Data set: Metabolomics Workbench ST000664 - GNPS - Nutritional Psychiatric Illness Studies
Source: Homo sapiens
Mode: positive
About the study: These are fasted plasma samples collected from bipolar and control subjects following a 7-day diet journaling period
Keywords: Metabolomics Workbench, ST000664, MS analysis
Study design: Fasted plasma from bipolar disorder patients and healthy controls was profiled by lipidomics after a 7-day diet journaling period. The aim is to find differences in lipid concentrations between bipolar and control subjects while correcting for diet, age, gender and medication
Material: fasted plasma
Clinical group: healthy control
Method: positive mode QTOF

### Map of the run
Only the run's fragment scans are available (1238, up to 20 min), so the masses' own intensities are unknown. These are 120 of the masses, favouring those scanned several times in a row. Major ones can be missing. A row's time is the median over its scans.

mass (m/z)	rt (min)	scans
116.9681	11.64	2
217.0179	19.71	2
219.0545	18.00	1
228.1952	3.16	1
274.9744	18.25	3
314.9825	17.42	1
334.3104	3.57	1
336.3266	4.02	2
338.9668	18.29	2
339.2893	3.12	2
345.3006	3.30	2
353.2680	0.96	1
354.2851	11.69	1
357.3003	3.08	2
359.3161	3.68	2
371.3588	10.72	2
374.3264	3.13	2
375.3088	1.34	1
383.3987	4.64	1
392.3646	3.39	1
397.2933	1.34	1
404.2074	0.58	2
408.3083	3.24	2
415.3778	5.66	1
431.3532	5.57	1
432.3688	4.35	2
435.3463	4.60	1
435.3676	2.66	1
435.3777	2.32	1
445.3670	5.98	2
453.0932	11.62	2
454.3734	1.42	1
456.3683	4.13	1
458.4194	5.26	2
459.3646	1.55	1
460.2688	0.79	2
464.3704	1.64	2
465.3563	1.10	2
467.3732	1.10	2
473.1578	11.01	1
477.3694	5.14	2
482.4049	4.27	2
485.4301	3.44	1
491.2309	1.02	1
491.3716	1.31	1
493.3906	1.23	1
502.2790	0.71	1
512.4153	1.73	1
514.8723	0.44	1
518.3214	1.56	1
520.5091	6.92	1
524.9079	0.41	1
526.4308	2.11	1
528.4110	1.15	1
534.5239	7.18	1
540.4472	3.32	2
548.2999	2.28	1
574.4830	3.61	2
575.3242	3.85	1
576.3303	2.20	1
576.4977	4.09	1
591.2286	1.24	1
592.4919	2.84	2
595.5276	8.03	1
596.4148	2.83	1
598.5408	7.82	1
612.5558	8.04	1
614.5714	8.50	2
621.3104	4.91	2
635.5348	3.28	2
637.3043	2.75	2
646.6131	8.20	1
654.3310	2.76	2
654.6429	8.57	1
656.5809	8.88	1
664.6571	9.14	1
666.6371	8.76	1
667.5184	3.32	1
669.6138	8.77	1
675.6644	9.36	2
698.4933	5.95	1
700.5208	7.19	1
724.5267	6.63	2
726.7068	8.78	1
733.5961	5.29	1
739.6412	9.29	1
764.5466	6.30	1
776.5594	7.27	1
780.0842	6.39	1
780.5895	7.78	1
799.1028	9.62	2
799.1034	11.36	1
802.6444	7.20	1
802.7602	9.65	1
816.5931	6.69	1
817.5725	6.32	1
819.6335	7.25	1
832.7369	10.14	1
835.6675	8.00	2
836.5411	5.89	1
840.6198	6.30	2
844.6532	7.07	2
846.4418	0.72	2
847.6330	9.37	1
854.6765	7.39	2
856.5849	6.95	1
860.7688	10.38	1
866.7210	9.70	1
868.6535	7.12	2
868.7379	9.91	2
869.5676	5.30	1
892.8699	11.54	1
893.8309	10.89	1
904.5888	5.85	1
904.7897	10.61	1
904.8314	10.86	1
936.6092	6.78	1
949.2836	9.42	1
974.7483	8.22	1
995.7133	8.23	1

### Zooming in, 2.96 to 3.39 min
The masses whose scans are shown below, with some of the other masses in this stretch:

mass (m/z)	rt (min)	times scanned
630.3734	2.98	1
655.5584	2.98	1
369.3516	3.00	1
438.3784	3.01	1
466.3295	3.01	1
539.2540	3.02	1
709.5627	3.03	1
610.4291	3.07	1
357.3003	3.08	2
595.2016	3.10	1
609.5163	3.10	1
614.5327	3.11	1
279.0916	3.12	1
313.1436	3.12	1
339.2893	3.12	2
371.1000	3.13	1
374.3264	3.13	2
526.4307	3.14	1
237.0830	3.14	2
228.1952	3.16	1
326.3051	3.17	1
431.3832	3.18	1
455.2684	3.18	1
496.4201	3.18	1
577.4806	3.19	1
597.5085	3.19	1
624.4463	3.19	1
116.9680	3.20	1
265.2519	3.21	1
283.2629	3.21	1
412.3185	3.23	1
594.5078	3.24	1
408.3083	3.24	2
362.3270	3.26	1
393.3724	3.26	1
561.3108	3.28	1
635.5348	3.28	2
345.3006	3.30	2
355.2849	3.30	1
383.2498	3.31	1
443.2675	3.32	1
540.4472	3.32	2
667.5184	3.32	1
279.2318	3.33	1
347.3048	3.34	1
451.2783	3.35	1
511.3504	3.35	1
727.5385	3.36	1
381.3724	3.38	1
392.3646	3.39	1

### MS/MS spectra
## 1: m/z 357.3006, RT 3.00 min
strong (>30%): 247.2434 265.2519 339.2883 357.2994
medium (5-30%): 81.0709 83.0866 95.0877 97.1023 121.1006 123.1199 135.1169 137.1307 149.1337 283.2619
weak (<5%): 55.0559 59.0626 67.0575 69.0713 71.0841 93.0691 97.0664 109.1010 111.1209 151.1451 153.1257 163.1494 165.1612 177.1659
C21H40O4, seen as [M+H]+: MG 18:1. Compound class: monoacylglycerol.
Assigned peaks:
  m/z 81.0709 C6H9+
  m/z 83.0866 C6H11+
  m/z 93.0691 C7H9+
  m/z 97.1023 C7H13+
  m/z 109.1010 C8H13+
  m/z 121.1006 C9H13+
  m/z 135.1169 C10H15+
  m/z 149.1337 C11H17+
  m/z 163.1494 C12H19+
  m/z 247.2434 C18H31+
  m/z 265.2519 C18H33O+ (loss of C3H8O3)
  m/z 339.2883 C21H39O3+ (loss of H2O)
  m/z 357.2994 C21H41O4+ precursor

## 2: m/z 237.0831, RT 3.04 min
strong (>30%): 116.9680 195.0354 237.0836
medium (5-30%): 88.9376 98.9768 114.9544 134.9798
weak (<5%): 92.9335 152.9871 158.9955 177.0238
Reads as inorganic or metal-containing ion. (p = 0.93)

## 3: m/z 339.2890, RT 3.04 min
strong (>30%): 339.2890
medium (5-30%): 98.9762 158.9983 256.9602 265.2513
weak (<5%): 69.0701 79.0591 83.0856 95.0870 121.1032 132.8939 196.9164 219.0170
Comes out with scan 1, and together they fit one molecule, C21H40O4, as [M+H]+ there and [M+H-H2O]+ here. So this ion is probably C21H39O3+.

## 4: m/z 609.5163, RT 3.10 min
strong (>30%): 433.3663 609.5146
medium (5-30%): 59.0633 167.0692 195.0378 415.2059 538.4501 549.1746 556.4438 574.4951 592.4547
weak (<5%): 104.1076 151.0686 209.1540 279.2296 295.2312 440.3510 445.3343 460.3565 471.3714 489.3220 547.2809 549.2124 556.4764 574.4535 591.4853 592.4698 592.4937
Candidate ion formulas, none certain: C36H69N2O5+, score 0.14. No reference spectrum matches.

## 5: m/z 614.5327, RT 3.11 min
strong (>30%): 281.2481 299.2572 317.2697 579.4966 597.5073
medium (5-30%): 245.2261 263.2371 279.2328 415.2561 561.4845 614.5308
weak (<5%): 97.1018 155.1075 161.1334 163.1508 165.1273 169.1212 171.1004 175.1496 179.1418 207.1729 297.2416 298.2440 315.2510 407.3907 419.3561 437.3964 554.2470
C36H72NO6+; most likely C36H68O6 as [M+NH4]+. No structure assigned. (p = 0.90).
Assigned peaks:
  m/z 245.2261 C18H29+
  m/z 263.2371 C18H31O+
  m/z 279.2328 C18H31O2+
  m/z 281.2481 C18H33O2+
  m/z 299.2572 C18H35O3+
  m/z 317.2697 C18H37O4+
  m/z 579.4966 C36H67O5+ (loss of H2O + NH3)
  m/z 597.5073 C36H69O6+ (loss of NH3)
  m/z 614.5308 C36H72NO6+ precursor

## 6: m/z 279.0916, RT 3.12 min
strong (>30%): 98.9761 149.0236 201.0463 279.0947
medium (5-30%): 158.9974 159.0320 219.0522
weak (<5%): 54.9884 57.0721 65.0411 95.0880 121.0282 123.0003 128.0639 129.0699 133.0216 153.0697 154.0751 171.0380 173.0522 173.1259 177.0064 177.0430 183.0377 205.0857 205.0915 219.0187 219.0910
[M+H]+ of C18H15OP: Triphenylphosphine oxide, O=P(c1ccccc1)(c1ccccc1)c1ccccc1, or an isomer much like it.

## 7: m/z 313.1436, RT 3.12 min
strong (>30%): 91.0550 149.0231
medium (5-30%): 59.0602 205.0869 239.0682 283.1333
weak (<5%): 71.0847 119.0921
[M+H]+ of C19H20O4; probably Benzyl butyl phthalate, CCCCOC(=O)c1ccccc1C(=O)OCc1ccccc1 or a near isomer. (p = 0.81). Class: Benzene and substituted derivatives.
Assigned peaks:
  m/z 91.0550 C7H7+
  m/z 149.0231 C8H5O3+
  m/z 205.0869 C12H13O3+
  m/z 283.1333 C18H19O3+ (loss of CH2O)
Chance of each structure for C19H20O4 [M+H]+:
  Benzyl butyl phthalate, CCCCOC(=O)c1ccccc1C(=O)OCc1ccccc1: 0.46
  not listed: 0.54

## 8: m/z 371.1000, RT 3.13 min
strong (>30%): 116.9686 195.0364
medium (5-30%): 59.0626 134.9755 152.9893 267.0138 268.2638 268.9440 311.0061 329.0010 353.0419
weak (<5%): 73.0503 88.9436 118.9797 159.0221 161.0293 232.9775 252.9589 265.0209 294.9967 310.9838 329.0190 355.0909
Reads as siloxane background ion. This scan alone may not settle the call. (p = 0.93)

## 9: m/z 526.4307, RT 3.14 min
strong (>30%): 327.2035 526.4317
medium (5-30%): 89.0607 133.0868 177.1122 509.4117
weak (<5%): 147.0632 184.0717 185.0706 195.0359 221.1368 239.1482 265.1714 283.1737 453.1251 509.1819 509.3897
C27H60NO8+; most likely C27H56O8 as [M+NH4]+. No structure assigned. This scan alone may not settle the call. (p = 0.88).
Assigned peaks:
  m/z 327.2035 C14H31O8+
  m/z 526.4317 C27H60NO8+ precursor
Chance of each structure for C27H56O8 [M+NH4]+:
  CCCCCCCCCCCCCOCCOCCOCCOCCOCCOCCOCCO: 0.07
  CCCCCCCCCCCC(C)OCCOCCOCCOCCOCCOCCOCCO (in silico): 0.05
  not listed: 0.88

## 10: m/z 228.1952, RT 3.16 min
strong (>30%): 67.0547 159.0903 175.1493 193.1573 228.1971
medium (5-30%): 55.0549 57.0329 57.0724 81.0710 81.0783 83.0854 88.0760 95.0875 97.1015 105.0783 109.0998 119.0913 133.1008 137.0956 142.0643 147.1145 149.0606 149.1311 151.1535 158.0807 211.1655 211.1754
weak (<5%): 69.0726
The ion is C13H26NO2+. This scan alone may not settle the call.

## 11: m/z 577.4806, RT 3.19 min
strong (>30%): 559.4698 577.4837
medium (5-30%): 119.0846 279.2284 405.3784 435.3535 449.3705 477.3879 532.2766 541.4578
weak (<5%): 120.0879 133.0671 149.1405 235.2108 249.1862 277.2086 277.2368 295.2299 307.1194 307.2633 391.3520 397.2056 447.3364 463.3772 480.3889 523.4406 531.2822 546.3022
Ion formula probably C36H65O5+. This scan alone may not settle the call.

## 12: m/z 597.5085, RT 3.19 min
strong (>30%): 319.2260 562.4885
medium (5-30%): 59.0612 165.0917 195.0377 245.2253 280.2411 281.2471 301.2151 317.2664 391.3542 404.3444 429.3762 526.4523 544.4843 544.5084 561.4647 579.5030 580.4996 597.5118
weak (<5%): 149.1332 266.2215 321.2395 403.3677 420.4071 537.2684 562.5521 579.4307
Appears at about the same time as scan 5, and the two masses fit one molecule, C36H68O6, as [M+NH4]+ there and [M+H]+ here. The ion is then C36H69O6+.

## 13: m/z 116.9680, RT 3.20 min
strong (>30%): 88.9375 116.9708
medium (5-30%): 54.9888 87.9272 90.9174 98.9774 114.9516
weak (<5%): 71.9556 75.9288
Reads as inorganic or metal-containing ion. (p = 0.80)

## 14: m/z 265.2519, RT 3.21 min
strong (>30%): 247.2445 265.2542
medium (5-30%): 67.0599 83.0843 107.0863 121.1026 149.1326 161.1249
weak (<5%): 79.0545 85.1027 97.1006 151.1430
The ion is C18H33O+. This scan alone may not settle the call.

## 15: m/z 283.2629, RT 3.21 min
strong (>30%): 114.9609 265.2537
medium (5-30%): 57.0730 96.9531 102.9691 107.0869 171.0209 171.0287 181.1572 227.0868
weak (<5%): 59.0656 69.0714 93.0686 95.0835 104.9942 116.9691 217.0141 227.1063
Losses from the precursor: H2O to 265.2537. Formula: undetermined. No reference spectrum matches.

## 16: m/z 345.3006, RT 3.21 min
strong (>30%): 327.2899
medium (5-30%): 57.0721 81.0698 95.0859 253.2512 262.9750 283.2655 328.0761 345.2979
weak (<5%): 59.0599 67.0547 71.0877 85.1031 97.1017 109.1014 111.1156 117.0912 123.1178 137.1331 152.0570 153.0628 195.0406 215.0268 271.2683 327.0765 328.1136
A weak lead: MG 17:0, C20H40O4, [M+H]+. This scan alone may not settle the call. (p = 0.65).
Assigned peaks:
  m/z 81.0698 C6H9+
  m/z 95.0859 C7H11+
  m/z 109.1014 C8H13+
  m/z 283.2655 C18H35O2+ (loss of C2H6O2)
  m/z 327.2899 C20H39O3+ (loss of H2O)
  m/z 345.2979 C20H41O4+ precursor

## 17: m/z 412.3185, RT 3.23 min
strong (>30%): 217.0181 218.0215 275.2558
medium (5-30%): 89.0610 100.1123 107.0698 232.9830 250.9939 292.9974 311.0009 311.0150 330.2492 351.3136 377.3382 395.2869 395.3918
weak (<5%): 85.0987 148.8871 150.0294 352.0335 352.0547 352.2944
Low-mass fragments fit 107.0698 C4H11O3+, 100.1123 C6H14N+. Formula: undetermined. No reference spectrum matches.

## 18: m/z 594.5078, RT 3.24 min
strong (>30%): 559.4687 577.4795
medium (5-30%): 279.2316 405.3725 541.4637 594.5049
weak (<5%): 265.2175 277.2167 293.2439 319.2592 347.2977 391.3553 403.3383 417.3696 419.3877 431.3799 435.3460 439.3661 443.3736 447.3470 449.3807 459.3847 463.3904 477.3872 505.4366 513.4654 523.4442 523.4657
Ion formula probably C36H68NO5+. This ion alone may not settle the call.

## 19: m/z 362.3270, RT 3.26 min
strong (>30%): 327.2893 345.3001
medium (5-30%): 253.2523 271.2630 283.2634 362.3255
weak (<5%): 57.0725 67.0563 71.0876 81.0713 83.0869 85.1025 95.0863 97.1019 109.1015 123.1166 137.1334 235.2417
Appears at about the same time as scan 16, and the two masses fit one molecule, C20H40O4, as [M+H]+ there and [M+NH4]+ here. Probably MG 17:0, C20H40O4, as [M+NH4]+. (p = 0.83).
Assigned peaks:
  m/z 95.0863 C7H11+
  m/z 253.2523 C17H33O+
  m/z 271.2630 C17H35O2+ (loss of C3H9NO2)
  m/z 283.2634 C18H35O2+
  m/z 327.2893 C20H39O3+ (loss of H2O + NH3)
  m/z 345.3001 C20H41O4+ (loss of NH3)
  m/z 362.3255 C20H44NO4+ precursor

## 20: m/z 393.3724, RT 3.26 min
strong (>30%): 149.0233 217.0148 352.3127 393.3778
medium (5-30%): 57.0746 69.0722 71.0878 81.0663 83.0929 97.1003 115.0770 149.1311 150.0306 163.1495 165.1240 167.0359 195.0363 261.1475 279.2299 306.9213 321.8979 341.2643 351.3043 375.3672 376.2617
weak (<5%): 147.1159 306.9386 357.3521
Ion formula probably C26H49O2+.

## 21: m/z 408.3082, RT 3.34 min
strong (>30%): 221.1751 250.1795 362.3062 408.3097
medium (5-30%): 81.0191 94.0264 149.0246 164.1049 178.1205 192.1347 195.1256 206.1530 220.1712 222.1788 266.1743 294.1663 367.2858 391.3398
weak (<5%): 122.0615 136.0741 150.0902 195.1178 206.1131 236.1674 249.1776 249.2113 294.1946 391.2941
Candidate ion formulas, none certain: C24H42NO4+, score 0.40. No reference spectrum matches.

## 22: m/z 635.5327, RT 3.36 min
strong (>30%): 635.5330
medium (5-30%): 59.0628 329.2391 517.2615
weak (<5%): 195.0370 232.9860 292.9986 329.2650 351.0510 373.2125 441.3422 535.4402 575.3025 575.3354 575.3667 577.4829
Ion formula probably C38H71N2O5+. This ion alone may not settle the call.

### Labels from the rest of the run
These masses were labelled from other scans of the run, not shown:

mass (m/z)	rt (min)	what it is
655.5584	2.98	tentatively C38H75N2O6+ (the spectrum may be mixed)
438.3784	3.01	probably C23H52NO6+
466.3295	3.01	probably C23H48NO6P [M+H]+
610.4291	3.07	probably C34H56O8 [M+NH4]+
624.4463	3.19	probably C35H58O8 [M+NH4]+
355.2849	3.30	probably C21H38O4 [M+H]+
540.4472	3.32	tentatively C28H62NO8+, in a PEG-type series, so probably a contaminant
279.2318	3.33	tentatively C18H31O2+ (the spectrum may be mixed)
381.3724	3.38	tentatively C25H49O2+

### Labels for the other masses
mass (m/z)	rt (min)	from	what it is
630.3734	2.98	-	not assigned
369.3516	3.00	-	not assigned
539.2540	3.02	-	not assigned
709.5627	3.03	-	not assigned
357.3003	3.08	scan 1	putatively MG 18:1, C21H40O4 [M+H]+
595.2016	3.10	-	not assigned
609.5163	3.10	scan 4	not assigned
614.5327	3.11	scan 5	probably C36H68O6 [M+NH4]+
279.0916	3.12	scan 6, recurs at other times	likely Triphenylphosphine oxide or an isomer, C18H15OP [M+H]+, usually a lab contaminant (perhaps background, or a peak's tail)
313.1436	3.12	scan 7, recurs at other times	likely Benzyl butyl phthalate or an isomer, C19H20O4 [M+H]+, usually a lab contaminant (perhaps background, or a peak's tail)
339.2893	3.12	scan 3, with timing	probably [M+H-H2O]+ of the molecule that gives 357.3003 (putatively MG 18:1)
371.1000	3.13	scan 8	probably a siloxane background ion
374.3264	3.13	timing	probably [M+NH4]+ of the molecule that gives 357.3003 (putatively MG 18:1)
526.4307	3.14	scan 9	probably C27H56O8 [M+NH4]+
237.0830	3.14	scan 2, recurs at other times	probably an inorganic or metal-containing ion (perhaps background, or a peak's tail)
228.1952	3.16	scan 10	probably C13H26NO2+
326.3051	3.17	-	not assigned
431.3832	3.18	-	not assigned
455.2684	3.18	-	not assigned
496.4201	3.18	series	likely a PEG-type polymer or detergent, in a series 44.026 Da apart in neutral mass
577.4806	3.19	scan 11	tentatively C36H65O5+
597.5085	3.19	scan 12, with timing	probably [M+H]+ of the molecule that gives 614.5327 (C36H68O6)
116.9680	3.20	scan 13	probably an inorganic or metal-containing ion
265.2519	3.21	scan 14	probably C18H33O+
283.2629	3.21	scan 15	not assigned
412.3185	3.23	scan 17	not assigned
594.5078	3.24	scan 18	tentatively C36H68NO5+
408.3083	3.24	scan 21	not assigned
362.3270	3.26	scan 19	likely MG 17:0, C20H40O4 [M+NH4]+
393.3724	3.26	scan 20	tentatively C26H49O2+
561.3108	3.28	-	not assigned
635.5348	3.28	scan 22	tentatively C38H71N2O5+
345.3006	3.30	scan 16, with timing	probably [M+H]+ of the molecule that gives 362.3270 (likely MG 17:0)
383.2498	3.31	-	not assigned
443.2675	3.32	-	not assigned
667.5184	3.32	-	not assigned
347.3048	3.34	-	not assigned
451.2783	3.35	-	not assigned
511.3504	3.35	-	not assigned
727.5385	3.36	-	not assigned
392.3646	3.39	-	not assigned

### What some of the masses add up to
- At 3.08 min, 3 masses probably come from one molecule, putatively MG 18:1 (C21H40O4): 357.3003 [M+H]+, 374.3264 [M+NH4]+ and 339.2893 [M+H-H2O]+.
- At 3.11 min, 2 masses probably come from one molecule, C36H68O6: 614.5327 [M+NH4]+ and 597.5085 [M+H]+.
- At 3.26 min, 2 masses probably come from one molecule, likely MG 17:0 (C20H40O4): 362.3270 [M+NH4]+ and 345.3006 [M+H]+.